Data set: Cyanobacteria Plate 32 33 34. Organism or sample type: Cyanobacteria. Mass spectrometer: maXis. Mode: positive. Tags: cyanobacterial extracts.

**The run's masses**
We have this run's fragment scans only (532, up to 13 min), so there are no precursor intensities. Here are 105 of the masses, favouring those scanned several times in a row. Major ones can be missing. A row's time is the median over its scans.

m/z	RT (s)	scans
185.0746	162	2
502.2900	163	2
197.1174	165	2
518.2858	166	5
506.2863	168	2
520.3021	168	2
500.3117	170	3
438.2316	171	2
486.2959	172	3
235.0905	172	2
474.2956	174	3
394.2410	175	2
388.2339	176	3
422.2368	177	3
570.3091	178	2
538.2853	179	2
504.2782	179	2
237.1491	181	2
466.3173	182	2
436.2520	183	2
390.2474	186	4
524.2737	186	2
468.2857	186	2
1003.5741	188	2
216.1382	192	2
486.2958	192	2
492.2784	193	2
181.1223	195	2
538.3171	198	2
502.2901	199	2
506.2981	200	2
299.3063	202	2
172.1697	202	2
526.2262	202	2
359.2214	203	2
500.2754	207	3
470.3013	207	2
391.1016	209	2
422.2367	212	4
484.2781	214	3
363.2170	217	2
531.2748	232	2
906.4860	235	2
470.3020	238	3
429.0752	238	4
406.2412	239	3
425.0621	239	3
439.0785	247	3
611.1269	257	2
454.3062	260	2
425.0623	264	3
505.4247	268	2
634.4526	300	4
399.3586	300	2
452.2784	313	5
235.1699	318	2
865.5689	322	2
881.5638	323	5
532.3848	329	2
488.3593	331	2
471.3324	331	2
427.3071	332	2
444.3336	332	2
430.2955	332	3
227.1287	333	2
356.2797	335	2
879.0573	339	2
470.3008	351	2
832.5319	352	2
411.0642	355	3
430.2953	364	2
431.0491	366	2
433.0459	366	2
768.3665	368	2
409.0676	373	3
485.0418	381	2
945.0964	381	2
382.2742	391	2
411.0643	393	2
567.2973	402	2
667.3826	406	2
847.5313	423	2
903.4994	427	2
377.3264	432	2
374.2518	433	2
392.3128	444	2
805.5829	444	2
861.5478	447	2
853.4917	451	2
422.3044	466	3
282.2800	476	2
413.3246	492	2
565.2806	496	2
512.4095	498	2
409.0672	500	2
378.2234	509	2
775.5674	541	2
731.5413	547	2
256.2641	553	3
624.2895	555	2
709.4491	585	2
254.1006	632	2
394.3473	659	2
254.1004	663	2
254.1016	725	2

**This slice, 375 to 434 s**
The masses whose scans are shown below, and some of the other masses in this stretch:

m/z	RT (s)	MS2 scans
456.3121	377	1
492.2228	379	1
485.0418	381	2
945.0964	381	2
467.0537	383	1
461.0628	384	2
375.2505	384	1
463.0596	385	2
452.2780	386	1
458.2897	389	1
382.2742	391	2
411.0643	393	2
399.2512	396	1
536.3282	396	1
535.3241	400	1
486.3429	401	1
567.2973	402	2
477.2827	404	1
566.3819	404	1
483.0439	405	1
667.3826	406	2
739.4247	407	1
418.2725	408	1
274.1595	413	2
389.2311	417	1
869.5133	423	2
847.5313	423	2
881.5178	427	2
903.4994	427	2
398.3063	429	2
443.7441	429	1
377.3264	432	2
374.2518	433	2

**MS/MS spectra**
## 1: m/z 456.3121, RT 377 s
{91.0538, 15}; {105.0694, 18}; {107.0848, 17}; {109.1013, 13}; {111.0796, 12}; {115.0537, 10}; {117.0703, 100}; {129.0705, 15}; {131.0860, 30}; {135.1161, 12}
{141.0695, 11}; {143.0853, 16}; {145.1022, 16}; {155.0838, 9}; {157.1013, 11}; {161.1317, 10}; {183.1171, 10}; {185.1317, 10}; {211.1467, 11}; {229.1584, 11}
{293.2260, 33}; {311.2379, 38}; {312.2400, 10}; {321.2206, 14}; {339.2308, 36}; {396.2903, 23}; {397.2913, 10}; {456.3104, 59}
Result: Mass differences fit C2H4O2 to 396.2903. Tentative composition C28H42NO4+. Estimated probability 0.60.

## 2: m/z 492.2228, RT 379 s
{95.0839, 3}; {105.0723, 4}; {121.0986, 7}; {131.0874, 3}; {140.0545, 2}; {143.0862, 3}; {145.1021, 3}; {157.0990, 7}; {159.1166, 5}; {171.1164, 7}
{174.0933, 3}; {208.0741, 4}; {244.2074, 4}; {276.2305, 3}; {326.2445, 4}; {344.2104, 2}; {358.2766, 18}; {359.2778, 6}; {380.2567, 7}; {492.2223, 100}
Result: Fragments with one fitting formula: 171.1164 C13H15+, 159.1166 C12H15+, 145.1021 C11H13+, 143.0862 C11H11+.

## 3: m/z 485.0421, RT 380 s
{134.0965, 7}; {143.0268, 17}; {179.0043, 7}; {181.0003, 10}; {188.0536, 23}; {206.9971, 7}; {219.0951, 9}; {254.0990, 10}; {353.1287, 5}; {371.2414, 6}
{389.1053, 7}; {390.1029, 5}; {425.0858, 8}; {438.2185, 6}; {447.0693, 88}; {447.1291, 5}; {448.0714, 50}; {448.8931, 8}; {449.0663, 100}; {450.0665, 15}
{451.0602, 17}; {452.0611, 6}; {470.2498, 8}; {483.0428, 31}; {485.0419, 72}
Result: Mass differences fit HCl to 449.0663. Fragments with one fitting formula: 134.0965 C9H12N+.

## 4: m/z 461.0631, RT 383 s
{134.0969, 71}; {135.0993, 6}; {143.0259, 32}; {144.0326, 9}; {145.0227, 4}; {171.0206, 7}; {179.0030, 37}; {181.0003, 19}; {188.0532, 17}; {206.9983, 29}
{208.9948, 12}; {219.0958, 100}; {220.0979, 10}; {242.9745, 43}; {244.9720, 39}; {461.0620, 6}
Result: Tentatively Barbamide, COC(=CC(=O)N(C)C(Cc1ccccc1)c1nccs1)CC(C)C(Cl)(Cl)Cl (C20H23Cl3N2O2S, [M+H]+). Estimated probability 0.53.
Candidates for C20H23Cl3N2O2S [M+H]+, with the chance of each: 0.53 Barbamide, COC(=CC(=O)N(C)C(Cc1ccccc1)c1nccs1)CC(C)C(Cl)(Cl)Cl; 0.47 none of these

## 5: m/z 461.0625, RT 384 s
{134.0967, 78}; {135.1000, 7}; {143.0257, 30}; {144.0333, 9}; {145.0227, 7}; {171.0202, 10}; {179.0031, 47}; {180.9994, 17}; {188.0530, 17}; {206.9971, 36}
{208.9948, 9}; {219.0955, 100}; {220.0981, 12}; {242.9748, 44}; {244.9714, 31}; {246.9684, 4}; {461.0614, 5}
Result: Tentatively Barbamide, COC(=CC(=O)N(C)C(Cc1ccccc1)c1nccs1)CC(C)C(Cl)(Cl)Cl (C20H23Cl3N2O2S, [M+H]+). Estimated probability 0.53.
Candidates for C20H23Cl3N2O2S [M+H]+, with the chance of each: 0.53 Barbamide, COC(=CC(=O)N(C)C(Cc1ccccc1)c1nccs1)CC(C)C(Cl)(Cl)Cl; 0.47 none of these

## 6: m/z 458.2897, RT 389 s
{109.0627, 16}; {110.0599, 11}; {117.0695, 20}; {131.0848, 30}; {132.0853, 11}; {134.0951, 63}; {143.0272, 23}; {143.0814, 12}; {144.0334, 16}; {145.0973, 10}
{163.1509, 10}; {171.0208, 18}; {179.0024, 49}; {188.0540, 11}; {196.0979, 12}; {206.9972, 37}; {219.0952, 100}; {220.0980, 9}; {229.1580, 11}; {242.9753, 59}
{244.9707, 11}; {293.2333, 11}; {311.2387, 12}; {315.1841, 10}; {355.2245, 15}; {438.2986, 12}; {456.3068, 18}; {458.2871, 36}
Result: Fragments with one fitting formula: 143.0814 C6H11N2O2+, 131.0848 C10H11+, 117.0695 C9H9+.

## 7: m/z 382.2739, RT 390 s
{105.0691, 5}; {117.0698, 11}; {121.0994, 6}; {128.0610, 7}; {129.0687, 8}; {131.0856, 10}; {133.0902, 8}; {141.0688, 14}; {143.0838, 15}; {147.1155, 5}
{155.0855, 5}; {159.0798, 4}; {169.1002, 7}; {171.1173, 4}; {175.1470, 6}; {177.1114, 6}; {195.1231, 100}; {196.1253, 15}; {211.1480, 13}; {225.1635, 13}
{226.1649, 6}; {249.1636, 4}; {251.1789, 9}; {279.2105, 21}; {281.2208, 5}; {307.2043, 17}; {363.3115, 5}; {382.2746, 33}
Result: Tentative composition C25H36NO2+.

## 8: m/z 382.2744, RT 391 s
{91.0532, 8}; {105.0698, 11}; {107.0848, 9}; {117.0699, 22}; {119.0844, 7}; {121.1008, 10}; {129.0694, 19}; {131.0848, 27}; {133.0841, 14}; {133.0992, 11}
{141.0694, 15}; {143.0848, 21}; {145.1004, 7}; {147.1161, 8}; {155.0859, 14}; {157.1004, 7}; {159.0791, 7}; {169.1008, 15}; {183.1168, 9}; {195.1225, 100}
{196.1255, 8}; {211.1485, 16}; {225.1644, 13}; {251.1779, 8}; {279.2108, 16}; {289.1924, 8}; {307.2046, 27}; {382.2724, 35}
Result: Tentative composition C25H36NO2+. Estimated probability 0.65.

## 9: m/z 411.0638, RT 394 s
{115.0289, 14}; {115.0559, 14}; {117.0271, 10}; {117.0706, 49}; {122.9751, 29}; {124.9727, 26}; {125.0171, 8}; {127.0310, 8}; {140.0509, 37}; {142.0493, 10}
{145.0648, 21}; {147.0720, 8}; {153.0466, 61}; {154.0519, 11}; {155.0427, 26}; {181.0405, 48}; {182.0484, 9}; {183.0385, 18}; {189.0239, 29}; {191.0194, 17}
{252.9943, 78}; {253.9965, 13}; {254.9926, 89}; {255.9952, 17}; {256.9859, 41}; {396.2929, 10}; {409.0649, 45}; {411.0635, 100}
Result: Fragments with one fitting formula: 142.0493 C6H8NO3+, 117.0706 C9H9+.

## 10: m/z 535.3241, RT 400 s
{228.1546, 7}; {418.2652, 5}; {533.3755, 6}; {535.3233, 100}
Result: Tentative composition C28H48NaO8+. This scan alone may not settle the call.

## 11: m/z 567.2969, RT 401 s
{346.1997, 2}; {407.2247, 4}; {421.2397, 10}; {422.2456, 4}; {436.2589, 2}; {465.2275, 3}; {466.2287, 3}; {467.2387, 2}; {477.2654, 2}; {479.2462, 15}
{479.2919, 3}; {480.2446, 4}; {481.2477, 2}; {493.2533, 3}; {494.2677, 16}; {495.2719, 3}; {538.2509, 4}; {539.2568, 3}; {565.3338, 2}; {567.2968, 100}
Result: Mass differences fit C6H10O4 to 421.2397. Ion C34H39N4O4+, likely [M+H]+ of C34H38N4O4; structure open. Estimated probability 0.85. Likely class: Tetrapyrroles and derivatives.

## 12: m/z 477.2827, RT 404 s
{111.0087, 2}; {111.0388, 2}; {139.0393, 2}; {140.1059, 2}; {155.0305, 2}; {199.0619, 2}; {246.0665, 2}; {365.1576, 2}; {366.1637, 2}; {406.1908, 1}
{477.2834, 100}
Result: Ion C25H42NaO7+, likely [M+Na]+ of C25H42O7; structure open. This ion alone may not settle the call. Estimated probability 0.76.

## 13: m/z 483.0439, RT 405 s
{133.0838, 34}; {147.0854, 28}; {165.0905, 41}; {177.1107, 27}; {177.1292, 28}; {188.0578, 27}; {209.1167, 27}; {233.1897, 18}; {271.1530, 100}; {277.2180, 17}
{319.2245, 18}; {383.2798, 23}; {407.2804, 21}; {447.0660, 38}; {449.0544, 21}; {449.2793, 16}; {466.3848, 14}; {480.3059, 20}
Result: Mass differences fit H2S to 449.0544, HCl to 447.0660.

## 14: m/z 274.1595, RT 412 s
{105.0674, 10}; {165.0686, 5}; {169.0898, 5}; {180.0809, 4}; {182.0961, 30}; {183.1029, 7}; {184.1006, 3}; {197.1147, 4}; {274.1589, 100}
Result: Ion C20H20N+, likely [M+H]+ of C20H19N; structure open. Estimated probability 0.98. Likely class: Benzene and substituted derivatives.

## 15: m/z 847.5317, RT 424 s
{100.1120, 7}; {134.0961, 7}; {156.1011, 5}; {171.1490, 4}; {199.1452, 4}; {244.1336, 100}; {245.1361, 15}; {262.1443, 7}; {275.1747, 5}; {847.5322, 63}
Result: Fragments with one fitting formula: 134.0961 C9H12N+, 100.1120 C6H14N+.

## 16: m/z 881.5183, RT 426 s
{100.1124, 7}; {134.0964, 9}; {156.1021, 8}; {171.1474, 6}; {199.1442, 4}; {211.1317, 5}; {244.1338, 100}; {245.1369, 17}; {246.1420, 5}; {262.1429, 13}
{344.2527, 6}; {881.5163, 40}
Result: Fragments with one fitting formula: 134.0964 C9H12N+, 100.1124 C6H14N+.

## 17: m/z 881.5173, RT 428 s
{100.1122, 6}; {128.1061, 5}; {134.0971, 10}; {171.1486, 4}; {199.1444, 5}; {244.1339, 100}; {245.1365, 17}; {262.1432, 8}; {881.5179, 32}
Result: Fragments with one fitting formula: 134.0971 C9H12N+, 100.1122 C6H14N+.

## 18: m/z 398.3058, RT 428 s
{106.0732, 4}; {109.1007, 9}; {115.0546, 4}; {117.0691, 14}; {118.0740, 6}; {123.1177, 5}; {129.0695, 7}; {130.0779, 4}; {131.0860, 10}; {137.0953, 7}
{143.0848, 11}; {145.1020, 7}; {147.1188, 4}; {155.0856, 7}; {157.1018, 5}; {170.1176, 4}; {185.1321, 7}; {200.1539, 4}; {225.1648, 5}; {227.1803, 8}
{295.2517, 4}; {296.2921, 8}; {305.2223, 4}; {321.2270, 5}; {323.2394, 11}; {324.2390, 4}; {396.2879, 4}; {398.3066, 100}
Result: Tentative composition C26H40NO2+. Estimated probability 0.70.

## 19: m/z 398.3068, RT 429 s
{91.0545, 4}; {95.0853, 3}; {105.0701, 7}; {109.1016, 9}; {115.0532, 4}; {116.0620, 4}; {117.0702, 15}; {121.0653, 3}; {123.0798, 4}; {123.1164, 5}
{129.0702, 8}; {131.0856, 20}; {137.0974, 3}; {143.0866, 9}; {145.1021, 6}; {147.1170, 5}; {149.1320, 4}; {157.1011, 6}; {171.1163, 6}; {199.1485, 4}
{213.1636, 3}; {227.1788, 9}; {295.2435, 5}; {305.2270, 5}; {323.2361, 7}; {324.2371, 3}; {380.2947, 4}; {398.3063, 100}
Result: Tentative composition C26H40NO2+. Estimated probability 0.78.

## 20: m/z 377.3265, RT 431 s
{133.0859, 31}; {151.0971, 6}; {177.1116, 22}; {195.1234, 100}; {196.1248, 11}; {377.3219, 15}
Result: [M+H]+ of C21H44O5; a weak lead is 2-[2-[2-(2-tridecoxyethoxy)ethoxy]ethoxy]ethanol, CCCCCCCCCCCCCOCCOCCOCCOCCO or something close to it. Estimated probability 0.57.

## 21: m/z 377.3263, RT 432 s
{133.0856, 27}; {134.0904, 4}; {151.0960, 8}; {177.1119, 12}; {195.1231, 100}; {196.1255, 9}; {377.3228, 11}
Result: [M+H]+ of C21H44O5; a weak lead is 2-[2-[2-(2-tridecoxyethoxy)ethoxy]ethoxy]ethanol, CCCCCCCCCCCCCOCCOCCOCCOCCO or something close to it. Estimated probability 0.57. Likely class: Organooxygen compounds.

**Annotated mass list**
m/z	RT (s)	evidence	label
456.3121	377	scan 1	tentatively C28H42NO4+
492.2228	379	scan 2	unlabelled
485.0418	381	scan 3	unlabelled
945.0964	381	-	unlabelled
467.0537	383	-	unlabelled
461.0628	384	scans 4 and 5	tentatively Barbamide, C20H23Cl3N2O2S [M+H]+
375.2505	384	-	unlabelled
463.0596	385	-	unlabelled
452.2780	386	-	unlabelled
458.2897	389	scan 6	unlabelled
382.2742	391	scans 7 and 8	tentatively C25H36NO2+
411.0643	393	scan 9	unlabelled
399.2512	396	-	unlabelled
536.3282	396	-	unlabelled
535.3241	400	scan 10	tentatively C28H48NaO8+
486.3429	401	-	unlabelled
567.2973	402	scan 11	probably C34H38N4O4 [M+H]+
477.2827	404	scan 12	probably C25H42O7 [M+Na]+
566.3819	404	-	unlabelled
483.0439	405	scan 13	unlabelled
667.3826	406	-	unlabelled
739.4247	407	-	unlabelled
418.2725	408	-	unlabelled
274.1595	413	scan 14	probably C20H19N [M+H]+
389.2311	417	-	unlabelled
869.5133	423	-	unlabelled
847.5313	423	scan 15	unlabelled
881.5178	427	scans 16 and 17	unlabelled
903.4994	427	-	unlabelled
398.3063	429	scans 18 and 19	tentatively C26H40NO2+
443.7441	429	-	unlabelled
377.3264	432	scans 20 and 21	tentatively 2-[2-[2-(2-tridecoxyethoxy)ethoxy]ethoxy]ethanol or an isomer, C21H44O5 [M+H]+, usually a lab contaminant
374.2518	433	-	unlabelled